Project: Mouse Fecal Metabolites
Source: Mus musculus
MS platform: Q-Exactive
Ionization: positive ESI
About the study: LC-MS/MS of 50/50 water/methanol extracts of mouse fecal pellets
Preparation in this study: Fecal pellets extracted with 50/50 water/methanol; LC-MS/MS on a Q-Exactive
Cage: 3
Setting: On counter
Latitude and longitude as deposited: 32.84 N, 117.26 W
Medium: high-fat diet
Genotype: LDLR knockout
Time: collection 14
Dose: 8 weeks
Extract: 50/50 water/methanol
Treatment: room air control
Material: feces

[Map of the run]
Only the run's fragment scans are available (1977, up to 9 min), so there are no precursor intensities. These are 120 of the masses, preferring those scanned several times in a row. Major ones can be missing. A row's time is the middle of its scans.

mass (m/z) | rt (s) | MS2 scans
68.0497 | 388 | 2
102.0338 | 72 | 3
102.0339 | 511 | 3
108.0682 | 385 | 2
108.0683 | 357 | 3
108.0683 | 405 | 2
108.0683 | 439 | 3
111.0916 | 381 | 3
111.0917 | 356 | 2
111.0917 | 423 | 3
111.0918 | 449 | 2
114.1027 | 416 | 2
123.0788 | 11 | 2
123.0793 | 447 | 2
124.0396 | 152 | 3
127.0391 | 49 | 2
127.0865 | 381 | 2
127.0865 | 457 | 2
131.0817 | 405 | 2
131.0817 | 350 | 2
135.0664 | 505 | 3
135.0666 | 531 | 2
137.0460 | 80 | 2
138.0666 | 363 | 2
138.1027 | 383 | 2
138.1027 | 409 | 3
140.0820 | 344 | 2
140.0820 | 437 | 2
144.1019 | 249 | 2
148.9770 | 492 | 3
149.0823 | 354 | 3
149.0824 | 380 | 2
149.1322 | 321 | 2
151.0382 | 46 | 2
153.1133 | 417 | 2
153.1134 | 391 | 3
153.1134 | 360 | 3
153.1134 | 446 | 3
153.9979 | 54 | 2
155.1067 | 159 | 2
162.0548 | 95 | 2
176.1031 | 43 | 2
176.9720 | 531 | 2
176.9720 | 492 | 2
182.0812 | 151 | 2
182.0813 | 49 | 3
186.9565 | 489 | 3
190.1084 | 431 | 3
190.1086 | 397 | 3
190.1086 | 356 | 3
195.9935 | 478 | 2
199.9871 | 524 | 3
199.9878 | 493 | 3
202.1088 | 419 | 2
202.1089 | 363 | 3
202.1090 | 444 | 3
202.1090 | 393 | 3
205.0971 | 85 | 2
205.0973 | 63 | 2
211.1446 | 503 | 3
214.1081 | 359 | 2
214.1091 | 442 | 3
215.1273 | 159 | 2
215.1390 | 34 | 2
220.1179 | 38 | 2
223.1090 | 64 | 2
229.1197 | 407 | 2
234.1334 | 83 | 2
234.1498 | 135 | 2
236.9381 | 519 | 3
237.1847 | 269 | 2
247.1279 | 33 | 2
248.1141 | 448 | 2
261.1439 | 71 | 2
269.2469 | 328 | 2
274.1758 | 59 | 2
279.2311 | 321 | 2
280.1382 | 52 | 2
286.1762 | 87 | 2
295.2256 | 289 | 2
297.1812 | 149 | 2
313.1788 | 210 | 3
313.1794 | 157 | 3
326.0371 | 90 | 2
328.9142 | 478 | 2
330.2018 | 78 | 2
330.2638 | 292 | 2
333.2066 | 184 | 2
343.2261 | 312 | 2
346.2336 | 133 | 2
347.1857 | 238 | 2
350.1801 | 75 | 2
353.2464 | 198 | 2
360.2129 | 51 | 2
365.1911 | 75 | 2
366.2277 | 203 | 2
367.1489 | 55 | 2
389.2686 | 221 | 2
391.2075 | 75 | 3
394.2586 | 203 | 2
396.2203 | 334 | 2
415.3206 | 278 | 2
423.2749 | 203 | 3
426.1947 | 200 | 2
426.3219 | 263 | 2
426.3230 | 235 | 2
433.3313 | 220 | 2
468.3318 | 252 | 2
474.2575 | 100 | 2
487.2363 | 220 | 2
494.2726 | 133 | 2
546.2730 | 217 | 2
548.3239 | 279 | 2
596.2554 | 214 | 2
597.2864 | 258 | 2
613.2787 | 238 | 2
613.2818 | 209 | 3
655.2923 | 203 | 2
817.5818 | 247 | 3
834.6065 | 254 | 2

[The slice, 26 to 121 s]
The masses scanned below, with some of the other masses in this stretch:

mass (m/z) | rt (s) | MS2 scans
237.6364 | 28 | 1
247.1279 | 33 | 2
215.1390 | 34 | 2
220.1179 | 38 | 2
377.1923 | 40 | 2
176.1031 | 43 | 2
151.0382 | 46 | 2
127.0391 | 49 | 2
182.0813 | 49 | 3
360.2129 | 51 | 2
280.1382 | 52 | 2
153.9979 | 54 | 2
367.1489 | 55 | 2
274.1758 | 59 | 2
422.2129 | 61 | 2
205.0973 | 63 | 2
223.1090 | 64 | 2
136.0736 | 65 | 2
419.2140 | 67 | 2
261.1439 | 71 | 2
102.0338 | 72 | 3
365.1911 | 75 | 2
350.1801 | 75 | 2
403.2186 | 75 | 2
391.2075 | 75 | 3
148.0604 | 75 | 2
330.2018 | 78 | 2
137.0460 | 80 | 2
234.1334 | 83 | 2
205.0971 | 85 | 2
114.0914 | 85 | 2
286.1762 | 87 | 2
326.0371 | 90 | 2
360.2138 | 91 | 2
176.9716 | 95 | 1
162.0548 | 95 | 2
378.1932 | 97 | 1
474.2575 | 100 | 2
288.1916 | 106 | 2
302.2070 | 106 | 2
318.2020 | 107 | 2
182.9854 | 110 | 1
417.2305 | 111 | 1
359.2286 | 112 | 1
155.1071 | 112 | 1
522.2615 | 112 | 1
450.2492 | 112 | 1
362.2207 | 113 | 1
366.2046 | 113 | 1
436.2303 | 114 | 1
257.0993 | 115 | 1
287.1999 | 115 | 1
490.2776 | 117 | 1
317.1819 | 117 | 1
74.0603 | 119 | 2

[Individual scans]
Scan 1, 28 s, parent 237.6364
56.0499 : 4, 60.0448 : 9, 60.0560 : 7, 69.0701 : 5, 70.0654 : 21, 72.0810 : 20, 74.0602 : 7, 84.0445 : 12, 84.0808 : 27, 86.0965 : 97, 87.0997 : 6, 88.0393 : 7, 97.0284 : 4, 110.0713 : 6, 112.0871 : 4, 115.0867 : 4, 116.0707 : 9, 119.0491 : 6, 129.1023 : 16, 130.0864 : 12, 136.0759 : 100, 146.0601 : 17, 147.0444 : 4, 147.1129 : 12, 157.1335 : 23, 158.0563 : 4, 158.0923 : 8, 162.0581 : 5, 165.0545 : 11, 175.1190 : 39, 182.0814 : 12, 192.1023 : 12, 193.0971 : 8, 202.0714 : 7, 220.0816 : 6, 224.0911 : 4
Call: No formula scored well. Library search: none.

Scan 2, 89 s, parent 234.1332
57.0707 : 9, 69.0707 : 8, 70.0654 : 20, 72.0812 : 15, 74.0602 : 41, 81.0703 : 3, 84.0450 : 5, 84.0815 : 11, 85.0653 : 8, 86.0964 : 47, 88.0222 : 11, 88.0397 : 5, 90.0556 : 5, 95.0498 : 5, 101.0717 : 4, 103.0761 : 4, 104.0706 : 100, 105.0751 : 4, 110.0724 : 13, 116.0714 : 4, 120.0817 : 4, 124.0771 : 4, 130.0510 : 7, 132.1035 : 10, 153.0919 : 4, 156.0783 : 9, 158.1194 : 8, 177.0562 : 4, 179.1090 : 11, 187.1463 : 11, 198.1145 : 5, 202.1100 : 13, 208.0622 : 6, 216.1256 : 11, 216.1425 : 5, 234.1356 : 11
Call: [M+H]+ of C10H19NO5; best candidate, uncertain: Methyl pantothenate, COC(=O)CCNC(=O)C(O)C(C)(C)CO. Likely class: Carboxylic acids and derivatives.
Annotated peaks: m/z 57.0707 C4H9+; m/z 69.0707 C5H9+; m/z 70.0654 C4H8N+; m/z 72.0812 C4H10N+; m/z 74.0602 C3H8NO+; m/z 84.0450 C4H6NO+; m/z 84.0815 C5H10N+; m/z 85.0653 C5H9O+; m/z 86.0964 C5H12N+; m/z 88.0397 C3H6NO2+; m/z 90.0556 C3H8NO2+; m/z 95.0498 C6H7O+; m/z 104.0706 C4H10NO2+; m/z 234.1356 C10H20NO5+ precursor
Possible structures for C10H19NO5 [M+H]+ (probability): Methyl pantothenate, COC(=O)CCNC(=O)C(O)C(C)(C)CO (0.54); CC(CC(=O)O)NC(=O)C(O)C(C)(C)CO (0.03); not listed (0.43)

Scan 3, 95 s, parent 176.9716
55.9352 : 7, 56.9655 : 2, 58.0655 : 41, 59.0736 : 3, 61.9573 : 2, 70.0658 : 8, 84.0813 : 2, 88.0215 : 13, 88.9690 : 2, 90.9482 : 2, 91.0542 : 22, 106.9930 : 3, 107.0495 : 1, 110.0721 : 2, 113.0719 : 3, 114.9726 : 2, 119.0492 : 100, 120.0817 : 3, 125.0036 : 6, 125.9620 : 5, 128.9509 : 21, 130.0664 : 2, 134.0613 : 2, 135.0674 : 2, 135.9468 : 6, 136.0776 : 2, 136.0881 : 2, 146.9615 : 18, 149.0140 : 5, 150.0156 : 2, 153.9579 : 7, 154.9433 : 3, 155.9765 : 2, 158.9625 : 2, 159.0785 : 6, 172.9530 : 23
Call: Likely inorganic or metal-containing ion. A better scan would help confirm this.

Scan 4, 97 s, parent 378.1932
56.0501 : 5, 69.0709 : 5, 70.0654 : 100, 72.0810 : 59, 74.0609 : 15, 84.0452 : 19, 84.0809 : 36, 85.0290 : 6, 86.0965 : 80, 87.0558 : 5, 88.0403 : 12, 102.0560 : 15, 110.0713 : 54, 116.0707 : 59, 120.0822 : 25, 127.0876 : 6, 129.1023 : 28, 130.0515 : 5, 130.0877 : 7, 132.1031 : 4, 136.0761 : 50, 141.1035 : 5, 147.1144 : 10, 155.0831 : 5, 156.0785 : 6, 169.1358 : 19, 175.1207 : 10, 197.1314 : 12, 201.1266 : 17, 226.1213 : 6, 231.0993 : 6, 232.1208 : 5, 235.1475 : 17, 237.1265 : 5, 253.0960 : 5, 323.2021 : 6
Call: Small ions: 136.0761 C8H10NO+, 127.0876 C6H11N2O+, 116.0707 C5H10NO2+, 88.0403 C3H6NO2+, 86.0965 C5H12N+, 85.0290 C4H5O2+, 84.0809 C5H10N+, 84.0452 C4H6NO+, 74.0609 C3H8NO+, 72.0810 C4H10N+, 70.0654 C4H8N+, 56.0501 C3H6N+. Often a marker: 136.0761 (tyrosine immonium), 86.0965 (leucine or isoleucine immonium), 84.0809 (lysine or pipecolate immonium); isomers are possible. No formula scored well. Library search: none.

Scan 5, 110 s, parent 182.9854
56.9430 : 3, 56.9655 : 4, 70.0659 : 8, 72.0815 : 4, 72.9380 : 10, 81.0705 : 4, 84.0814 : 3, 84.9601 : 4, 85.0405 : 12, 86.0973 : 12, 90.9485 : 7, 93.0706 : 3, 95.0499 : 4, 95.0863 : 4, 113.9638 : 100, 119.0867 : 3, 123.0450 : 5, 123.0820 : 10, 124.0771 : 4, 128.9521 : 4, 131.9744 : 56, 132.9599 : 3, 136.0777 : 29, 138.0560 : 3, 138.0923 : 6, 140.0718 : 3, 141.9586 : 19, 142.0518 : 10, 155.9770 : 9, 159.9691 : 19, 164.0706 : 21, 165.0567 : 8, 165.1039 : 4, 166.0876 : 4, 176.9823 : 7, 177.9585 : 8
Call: Likely iron adduct ion: FeC5H7N2O2+.

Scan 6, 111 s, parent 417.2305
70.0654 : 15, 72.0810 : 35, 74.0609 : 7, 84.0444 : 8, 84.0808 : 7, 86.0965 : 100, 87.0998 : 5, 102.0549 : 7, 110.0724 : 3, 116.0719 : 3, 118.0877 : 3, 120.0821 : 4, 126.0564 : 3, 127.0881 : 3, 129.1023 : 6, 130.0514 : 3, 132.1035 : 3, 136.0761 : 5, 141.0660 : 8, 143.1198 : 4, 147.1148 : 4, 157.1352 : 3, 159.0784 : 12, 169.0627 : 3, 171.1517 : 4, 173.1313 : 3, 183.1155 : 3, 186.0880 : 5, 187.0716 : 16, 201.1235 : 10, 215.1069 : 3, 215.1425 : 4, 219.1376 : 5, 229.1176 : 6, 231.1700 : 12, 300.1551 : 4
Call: Small ions: 136.0761 C8H10NO+, 102.0549 C4H8NO2+, 86.0965 C5H12N+, 84.0808 C5H10N+, 84.0444 C4H6NO+, 74.0609 C3H8NO+, 72.0810 C4H10N+, 70.0654 C4H8N+. Often a marker: 86.0965 (leucine or isoleucine immonium), 70.0654 (proline immonium); isomers are possible. No formula scored well. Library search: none.

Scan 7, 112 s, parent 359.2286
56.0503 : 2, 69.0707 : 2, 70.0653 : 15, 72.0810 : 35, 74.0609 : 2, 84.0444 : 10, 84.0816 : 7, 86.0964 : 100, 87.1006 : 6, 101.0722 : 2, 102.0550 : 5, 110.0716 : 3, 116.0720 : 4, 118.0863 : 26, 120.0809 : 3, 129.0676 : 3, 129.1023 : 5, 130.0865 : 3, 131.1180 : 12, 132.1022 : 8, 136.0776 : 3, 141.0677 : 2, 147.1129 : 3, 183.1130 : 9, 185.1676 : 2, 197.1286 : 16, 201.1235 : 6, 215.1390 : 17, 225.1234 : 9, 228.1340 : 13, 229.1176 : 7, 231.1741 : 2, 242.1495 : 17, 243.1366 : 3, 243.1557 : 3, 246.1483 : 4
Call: [M+H]+ of C16H30N4O5; a weak lead is Ile-Gln-Val, CCC(C)C(N)C(=O)NC(CCC(N)=O)C(=O)NC(C(=O)O)C(C)C or something close to it. Likely class: Carboxylic acids and derivatives.
Annotated peaks: m/z 70.0653 C4H8N+; m/z 72.0810 C4H10N+; m/z 84.0444 C4H6NO+; m/z 84.0816 C5H10N+; m/z 86.0964 C5H12N+; m/z 102.0550 C4H8NO2+; m/z 118.0863 C5H12NO2+; m/z 129.1023 C6H13N2O+; m/z 131.1180 C6H15N2O+; m/z 132.1022 C6H14NO2+; m/z 183.1130 C9H15N2O2+; m/z 197.1286 C10H17N2O2+; m/z 201.1235 C9H17N2O3+; m/z 215.1390 C10H19N2O3+; m/z 225.1234 C11H17N2O3+; m/z 228.1340 C10H18N3O3+; m/z 229.1176 C10H17N2O4+; m/z 242.1495 C11H20N3O3+
Possible structures for C16H30N4O5 [M+H]+ (probability): Ile-Gln-Val, CCC(C)C(N)C(=O)NC(CCC(N)=O)C(=O)NC(C(=O)O)C(C)C (0.38); Leu-Gln-Val, CC(C)CC(N)C(=O)NC(CCC(N)=O)C(=O)NC(C(=O)O)C(C)C (0.11); not listed (0.51)

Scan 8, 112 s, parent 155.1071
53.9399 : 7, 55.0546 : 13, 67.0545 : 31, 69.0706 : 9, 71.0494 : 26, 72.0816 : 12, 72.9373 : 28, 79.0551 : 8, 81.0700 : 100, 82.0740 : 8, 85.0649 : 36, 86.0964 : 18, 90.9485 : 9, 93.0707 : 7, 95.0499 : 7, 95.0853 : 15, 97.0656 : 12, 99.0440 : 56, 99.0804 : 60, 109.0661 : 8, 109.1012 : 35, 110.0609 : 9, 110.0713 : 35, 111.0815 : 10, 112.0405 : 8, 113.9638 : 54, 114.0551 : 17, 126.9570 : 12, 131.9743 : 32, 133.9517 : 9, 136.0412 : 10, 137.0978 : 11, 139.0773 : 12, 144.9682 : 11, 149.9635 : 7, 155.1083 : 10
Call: Losses from the precursor: H2O to 137.0978, CH2O2 to 109.1012, C4H8 to 99.0440, C2H4O2 to 95.0853. Small ions: 110.0609 C6H8NO+, 109.1012 C8H13+, 97.0656 C6H9O+, 95.0853 C7H11+, 95.0499 C6H7O+, 93.0707 C7H9+, 86.0964 C5H12N+, 81.0700 C6H9+, 79.0551 C6H7+, 71.0494 C4H7O+, 69.0706 C5H9+, 67.0545 C5H7+, 55.0546 C4H7+. Often a marker: 86.0964 (leucine or isoleucine immonium); isomers are possible. No formula scored well. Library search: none.

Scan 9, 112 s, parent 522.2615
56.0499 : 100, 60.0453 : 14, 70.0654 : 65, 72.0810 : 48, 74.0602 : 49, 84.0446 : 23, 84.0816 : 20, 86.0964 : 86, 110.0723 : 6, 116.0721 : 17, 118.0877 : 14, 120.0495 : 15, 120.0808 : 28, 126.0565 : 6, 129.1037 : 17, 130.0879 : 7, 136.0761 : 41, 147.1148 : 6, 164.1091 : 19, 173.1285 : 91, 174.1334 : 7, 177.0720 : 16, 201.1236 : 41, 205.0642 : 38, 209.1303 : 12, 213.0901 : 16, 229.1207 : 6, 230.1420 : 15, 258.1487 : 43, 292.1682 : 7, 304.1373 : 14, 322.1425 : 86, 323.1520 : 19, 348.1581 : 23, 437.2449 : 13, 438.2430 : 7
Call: Small ions: 136.0761 C8H10NO+, 120.0808 C8H10N+, 86.0964 C5H12N+, 84.0816 C5H10N+, 84.0446 C4H6NO+, 74.0602 C3H8NO+, 72.0810 C4H10N+, 70.0654 C4H8N+, 60.0453 C2H6NO+, 56.0499 C3H6N+. Often a marker: 136.0761 (tyrosine immonium), 120.0808 (phenylalanine immonium), 86.0964 (leucine or isoleucine immonium); isomers are possible. No formula scored well. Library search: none.

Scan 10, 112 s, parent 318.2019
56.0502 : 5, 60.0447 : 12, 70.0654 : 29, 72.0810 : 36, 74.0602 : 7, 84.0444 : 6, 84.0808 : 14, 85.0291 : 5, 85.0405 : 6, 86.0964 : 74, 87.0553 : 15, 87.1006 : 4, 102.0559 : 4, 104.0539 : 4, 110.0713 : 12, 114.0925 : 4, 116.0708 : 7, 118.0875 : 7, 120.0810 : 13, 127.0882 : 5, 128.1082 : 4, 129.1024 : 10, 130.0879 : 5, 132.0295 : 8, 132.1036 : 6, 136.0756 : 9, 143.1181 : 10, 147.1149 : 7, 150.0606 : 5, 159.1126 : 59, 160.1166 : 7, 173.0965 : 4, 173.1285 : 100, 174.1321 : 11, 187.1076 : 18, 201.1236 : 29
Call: Likely formula C14H27N3O5 ([M+H]+, ion C14H28N3O5+). Likely class: Carboxylic acids and derivatives.
Annotated peaks: m/z 56.0502 C3H6N+; m/z 60.0447 C2H6NO+; m/z 70.0654 C4H8N+; m/z 72.0810 C4H10N+; m/z 74.0602 C3H8NO+; m/z 84.0444 C4H6NO+; m/z 84.0808 C5H10N+; m/z 85.0291 C4H5O2+; m/z 85.0405 C3H5N2O+; m/z 86.0964 C5H12N+; m/z 87.0553 C3H7N2O+; m/z 102.0559 C4H8NO2+; m/z 110.0713 C5H8N3+; m/z 116.0708 C5H10NO2+; m/z 120.0810 C8H10N+; m/z 129.1024 C6H13N2O+; m/z 132.0295 C4H6NO4+; m/z 136.0756 C8H10NO+; m/z 143.1181 C7H15N2O+; m/z 159.1126 C7H15N2O2+; m/z 173.1285 C8H17N2O2+; m/z 187.1076 C8H15N2O3+; m/z 201.1236 C9H17N2O3+
Possible structures for C14H27N3O5 [M+H]+ (probability): Ser-Val-Ile, CCC(C)C(NC(=O)C(NC(=O)C(N)CO)C(C)C)C(=O)O (0.20); Ser-Val-Leu, CC(C)CC(NC(=O)C(NC(=O)C(N)CO)C(C)C)C(=O)O (0.15); Ser-Leu-Val, CC(C)CC(NC(=O)C(N)CO)C(=O)NC(C(=O)O)C(C)C (0.07); not listed (0.58)

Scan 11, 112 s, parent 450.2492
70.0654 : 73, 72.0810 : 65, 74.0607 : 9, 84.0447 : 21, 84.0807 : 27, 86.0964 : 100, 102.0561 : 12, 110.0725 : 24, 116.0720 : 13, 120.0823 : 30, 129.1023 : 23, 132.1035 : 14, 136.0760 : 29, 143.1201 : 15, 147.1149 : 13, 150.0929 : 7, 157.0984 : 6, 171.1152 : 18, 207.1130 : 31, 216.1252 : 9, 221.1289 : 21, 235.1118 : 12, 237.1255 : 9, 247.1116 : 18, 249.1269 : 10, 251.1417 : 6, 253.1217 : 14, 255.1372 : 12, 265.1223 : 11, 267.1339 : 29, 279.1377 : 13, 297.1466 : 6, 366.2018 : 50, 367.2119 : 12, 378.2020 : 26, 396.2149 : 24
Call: Small ions: 136.0760 C8H10NO+, 86.0964 C5H12N+, 84.0807 C5H10N+, 84.0447 C4H6NO+, 74.0607 C3H8NO+, 72.0810 C4H10N+, 70.0654 C4H8N+. Often a marker: 136.0760 (tyrosine immonium), 86.0964 (leucine or isoleucine immonium), 84.0807 (lysine or pipecolate immonium); isomers are possible. No formula scored well. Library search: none.

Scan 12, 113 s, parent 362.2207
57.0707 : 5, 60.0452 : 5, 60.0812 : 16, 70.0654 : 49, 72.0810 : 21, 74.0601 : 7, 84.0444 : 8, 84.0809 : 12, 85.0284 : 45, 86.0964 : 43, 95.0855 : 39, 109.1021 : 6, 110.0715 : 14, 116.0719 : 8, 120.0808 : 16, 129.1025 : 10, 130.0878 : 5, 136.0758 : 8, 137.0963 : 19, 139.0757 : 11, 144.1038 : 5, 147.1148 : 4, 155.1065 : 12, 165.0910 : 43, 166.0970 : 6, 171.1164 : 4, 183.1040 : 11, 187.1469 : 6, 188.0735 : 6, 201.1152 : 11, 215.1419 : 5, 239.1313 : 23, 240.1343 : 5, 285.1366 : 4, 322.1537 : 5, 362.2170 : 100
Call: Small ions: 171.1164 C13H15+, 137.0963 C9H13O+, 129.1025 C6H13N2O+, 120.0808 C8H10N+, 109.1021 C8H13+, 95.0855 C7H11+, 86.0964 C5H12N+, 85.0284 C4H5O2+, 84.0809 C5H10N+, 84.0444 C4H6NO+, 74.0601 C3H8NO+, 72.0810 C4H10N+, 70.0654 C4H8N+, 60.0812 C3H10N+, 60.0452 C2H6NO+, 57.0707 C4H9+. Often a marker: 120.0808 (phenylalanine immonium), 86.0964 (leucine or isoleucine immonium), 85.0284 (the acylcarnitine marker); isomers are possible. No formula scored well. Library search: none.

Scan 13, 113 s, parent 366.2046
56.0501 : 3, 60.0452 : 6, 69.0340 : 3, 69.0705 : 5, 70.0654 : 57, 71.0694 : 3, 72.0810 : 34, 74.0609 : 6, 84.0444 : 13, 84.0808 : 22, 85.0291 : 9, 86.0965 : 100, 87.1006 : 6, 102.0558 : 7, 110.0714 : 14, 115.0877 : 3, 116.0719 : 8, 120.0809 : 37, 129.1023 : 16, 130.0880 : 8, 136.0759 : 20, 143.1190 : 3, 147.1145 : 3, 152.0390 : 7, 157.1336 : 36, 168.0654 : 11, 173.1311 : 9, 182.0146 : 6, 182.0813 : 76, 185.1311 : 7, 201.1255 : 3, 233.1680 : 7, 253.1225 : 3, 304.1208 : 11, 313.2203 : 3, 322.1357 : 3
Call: Likely formula C18H27N3O5 ([M+H]+, ion C18H28N3O5+). Likely class: Polypeptides.
Annotated peaks: m/z 60.0452 C2H6NO+; m/z 69.0705 C5H9+; m/z 70.0654 C4H8N+; m/z 72.0810 C4H10N+; m/z 74.0609 C3H8NO+; m/z 84.0444 C4H6NO+; m/z 84.0808 C5H10N+; m/z 85.0291 C4H5O2+; m/z 86.0965 C5H12N+; m/z 102.0558 C4H8NO2+; m/z 110.0714 C5H8N3+; m/z 120.0809 C8H10N+; m/z 129.1023 C6H13N2O+; m/z 136.0759 C8H10NO+; m/z 157.1336 C8H17N2O+; m/z 168.0654 C8H10NO3+; m/z 182.0813 C9H12NO3+
Possible structures for C18H27N3O5 [M+H]+ (probability): Ile-Ala-Tyr, CCC(C)C(N)C(=O)NC(C)C(=O)NC(Cc1ccc(O)cc1)C(=O)O (0.17); Ala-Ile-Tyr, CCC(C)C(NC(=O)C(C)N)C(=O)NC(Cc1ccc(O)cc1)C(=O)O (0.10); Leu-Ala-Tyr, CC(C)CC(N)C(=O)NC(C)C(=O)NC(Cc1ccc(O)cc1)C(=O)O (0.06); not listed (0.67)

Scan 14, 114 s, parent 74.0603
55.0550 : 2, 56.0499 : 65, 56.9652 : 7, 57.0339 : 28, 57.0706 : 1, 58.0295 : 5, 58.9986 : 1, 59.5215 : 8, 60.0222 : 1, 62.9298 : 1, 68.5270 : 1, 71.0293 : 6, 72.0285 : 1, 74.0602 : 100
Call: Likely formula C3H7NO ([M+H]+, ion C3H8NO+).
Annotated peaks: m/z 56.0499 C3H6N+ (loss of H2O); m/z 57.0339 C3H5O+ (loss of NH3); m/z 58.0295 C2H4NO+ (loss of CH4); m/z 74.0602 C3H8NO+ precursor
Possible structures for C3H7NO [M+H]+ (probability): Aminoacetone, CC(=O)CN (0.27); Propanamide, CCC(N)=O (0.04); 3-Aminopropanal, NCCC=O (0.03); not listed (0.66)

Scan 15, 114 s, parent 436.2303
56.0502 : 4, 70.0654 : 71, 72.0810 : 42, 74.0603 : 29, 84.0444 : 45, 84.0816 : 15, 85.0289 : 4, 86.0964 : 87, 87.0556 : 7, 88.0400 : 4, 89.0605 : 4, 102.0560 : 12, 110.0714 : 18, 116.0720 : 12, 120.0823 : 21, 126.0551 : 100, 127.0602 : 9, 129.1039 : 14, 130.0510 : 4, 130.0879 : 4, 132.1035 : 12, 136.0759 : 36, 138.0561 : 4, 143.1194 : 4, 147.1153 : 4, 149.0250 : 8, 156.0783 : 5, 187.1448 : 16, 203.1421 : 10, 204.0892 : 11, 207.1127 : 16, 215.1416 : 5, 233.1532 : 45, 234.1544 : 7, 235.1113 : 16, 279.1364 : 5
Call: Ion formula probably C18H34N3O9+.
Annotated peaks: m/z 70.0654 C4H8N+; m/z 72.0810 C4H10N+; m/z 74.0603 C3H8NO+; m/z 84.0444 C4H6NO+; m/z 84.0816 C5H10N+; m/z 86.0964 C5H12N+; m/z 87.0556 C3H7N2O+; m/z 88.0400 C3H6NO2+; m/z 110.0714 C5H8N3+; m/z 126.0551 C6H8NO2+; m/z 136.0759 C8H10NO+; m/z 187.1448 C9H19N2O2+; m/z 204.0892 C11H12N2O2+•; m/z 207.1127 C11H15N2O2+; m/z 233.1532 C15H21O2+; m/z 235.1113 C17H15O+

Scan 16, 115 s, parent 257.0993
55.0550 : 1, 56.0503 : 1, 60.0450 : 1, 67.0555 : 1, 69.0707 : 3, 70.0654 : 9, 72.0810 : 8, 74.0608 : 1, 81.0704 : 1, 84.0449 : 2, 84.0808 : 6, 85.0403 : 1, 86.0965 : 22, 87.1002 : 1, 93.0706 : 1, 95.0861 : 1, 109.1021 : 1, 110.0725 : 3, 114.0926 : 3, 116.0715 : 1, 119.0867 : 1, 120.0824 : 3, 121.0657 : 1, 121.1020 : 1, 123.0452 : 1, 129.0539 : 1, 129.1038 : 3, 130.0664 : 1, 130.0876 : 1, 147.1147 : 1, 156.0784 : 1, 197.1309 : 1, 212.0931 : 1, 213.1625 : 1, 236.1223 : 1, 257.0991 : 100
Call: Small ions: 86.0965 C5H12N+, 84.0808 C5H10N+, 72.0810 C4H10N+, 70.0654 C4H8N+, 69.0707 C5H9+. Often a marker: 86.0965 (leucine or isoleucine immonium), 84.0808 (lysine or pipecolate immonium), 70.0654 (proline immonium); isomers are possible. No formula scored well. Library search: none.

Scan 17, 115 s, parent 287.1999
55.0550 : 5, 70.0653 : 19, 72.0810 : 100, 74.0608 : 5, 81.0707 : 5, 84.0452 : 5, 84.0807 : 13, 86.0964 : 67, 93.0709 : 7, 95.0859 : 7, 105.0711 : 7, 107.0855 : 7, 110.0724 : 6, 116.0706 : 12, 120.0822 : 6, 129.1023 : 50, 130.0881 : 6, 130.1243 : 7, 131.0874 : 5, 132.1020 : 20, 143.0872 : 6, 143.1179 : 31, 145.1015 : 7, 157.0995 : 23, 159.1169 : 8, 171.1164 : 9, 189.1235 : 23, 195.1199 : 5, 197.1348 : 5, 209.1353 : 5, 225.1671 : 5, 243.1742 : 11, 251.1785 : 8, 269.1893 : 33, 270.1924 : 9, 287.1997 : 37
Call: Losses from the precursor: H2O to 269.1893. Small ions: 171.1164 C13H15+, 159.1169 C12H15+, 145.1015 C11H13+, 107.0855 C8H11+, 95.0859 C7H11+, 93.0709 C7H9+, 86.0964 C5H12N+, 84.0807 C5H10N+, 84.0452 C4H6NO+, 81.0707 C6H9+, 72.0810 C4H10N+, 70.0653 C4H8N+, 55.0550 C4H7+. Often a marker: 86.0964 (leucine or isoleucine immonium), 70.0653 (proline immonium); isomers are possible. No formula scored well. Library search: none.

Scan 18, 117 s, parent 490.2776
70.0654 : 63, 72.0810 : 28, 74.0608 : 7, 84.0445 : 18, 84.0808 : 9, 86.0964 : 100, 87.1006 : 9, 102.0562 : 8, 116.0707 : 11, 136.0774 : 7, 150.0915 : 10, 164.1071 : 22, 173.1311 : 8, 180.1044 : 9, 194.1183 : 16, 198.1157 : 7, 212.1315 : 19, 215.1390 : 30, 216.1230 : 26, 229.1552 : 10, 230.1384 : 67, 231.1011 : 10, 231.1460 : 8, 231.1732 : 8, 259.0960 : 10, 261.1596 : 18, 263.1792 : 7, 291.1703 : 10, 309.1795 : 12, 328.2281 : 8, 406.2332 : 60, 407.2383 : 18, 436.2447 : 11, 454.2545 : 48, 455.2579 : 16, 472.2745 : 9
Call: Losses from the precursor: 3 H2O to 436.2447. Small ions: 116.0707 C5H10NO2+, 86.0964 C5H12N+, 84.0808 C5H10N+, 84.0445 C4H6NO+, 74.0608 C3H8NO+, 72.0810 C4H10N+, 70.0654 C4H8N+. Often a marker: 86.0964 (leucine or isoleucine immonium), 84.0445 (glutamate or glutamine fragment), 70.0654 (proline immonium); isomers are possible. No formula scored well. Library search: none.

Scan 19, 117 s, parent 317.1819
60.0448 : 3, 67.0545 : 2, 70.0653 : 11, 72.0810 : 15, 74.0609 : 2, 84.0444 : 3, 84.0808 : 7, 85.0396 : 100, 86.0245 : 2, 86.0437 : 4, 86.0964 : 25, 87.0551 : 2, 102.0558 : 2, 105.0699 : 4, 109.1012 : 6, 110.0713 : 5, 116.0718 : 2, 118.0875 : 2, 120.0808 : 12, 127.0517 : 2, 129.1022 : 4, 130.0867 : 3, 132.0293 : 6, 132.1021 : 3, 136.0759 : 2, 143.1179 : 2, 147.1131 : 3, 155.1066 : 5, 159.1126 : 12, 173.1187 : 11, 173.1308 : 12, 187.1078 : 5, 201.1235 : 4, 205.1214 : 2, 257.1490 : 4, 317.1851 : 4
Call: Small ions: 120.0808 C8H10N+, 109.1012 C8H13+, 86.0964 C5H12N+, 85.0396 C3H5N2O+, 84.0808 C5H10N+, 72.0810 C4H10N+, 70.0653 C4H8N+. Often a marker: 86.0964 (leucine or isoleucine immonium); isomers are possible. Formula candidates: C13H25N4O5+ 0.16. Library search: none.

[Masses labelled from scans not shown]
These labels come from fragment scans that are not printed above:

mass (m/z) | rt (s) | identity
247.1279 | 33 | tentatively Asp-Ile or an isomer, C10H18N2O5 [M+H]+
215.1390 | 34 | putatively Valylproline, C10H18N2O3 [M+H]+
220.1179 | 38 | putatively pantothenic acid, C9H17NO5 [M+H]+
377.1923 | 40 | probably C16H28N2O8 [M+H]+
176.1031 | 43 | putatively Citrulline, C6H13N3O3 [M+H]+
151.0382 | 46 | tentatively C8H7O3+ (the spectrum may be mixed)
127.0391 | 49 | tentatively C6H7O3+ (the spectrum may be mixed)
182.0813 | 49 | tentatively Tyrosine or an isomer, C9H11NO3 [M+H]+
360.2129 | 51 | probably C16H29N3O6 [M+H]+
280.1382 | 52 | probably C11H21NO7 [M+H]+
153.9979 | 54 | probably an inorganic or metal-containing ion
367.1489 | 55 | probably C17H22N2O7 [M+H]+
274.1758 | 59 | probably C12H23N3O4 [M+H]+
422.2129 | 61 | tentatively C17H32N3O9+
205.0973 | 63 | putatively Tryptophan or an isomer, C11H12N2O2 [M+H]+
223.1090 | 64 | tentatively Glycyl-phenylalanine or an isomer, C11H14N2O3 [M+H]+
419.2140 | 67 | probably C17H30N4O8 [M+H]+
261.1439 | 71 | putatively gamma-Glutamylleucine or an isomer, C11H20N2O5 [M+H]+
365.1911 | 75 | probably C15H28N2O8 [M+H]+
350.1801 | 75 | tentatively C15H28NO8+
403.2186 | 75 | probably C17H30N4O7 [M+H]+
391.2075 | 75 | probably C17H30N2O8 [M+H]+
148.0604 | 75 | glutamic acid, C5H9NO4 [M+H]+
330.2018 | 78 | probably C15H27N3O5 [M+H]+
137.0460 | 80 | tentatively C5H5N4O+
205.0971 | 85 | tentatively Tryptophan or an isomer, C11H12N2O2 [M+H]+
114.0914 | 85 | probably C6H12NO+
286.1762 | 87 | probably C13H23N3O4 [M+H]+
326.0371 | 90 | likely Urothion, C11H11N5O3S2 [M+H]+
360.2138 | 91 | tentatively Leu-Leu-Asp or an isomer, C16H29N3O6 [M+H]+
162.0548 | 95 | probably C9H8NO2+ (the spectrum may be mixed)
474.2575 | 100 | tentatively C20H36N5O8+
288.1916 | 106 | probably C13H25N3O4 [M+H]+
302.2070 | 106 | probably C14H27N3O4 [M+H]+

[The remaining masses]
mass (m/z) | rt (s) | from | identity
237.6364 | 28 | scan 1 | unknown
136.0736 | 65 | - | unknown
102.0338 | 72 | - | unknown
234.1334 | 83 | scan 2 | tentatively Methyl pantothenate, C10H19NO5 [M+H]+
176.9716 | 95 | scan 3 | probably an inorganic or metal-containing ion
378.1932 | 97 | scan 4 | unknown
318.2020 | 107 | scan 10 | probably C14H27N3O5 [M+H]+
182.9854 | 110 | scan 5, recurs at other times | probably an iron adduct ion (perhaps background, or a peak's tail)
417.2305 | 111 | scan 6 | unknown
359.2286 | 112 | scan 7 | tentatively Ile-Gln-Val or an isomer, C16H30N4O5 [M+H]+
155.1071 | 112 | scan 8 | unknown
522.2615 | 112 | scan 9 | unknown
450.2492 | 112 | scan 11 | unknown
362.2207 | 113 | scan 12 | unknown
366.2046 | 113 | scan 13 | probably C18H27N3O5 [M+H]+
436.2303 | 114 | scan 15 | tentatively C18H34N3O9+
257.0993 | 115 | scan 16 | unknown
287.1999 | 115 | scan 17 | unknown
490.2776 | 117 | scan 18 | unknown
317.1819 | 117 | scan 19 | unknown
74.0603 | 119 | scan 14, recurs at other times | probably C3H7NO [M+H]+ (perhaps background, or a peak's tail)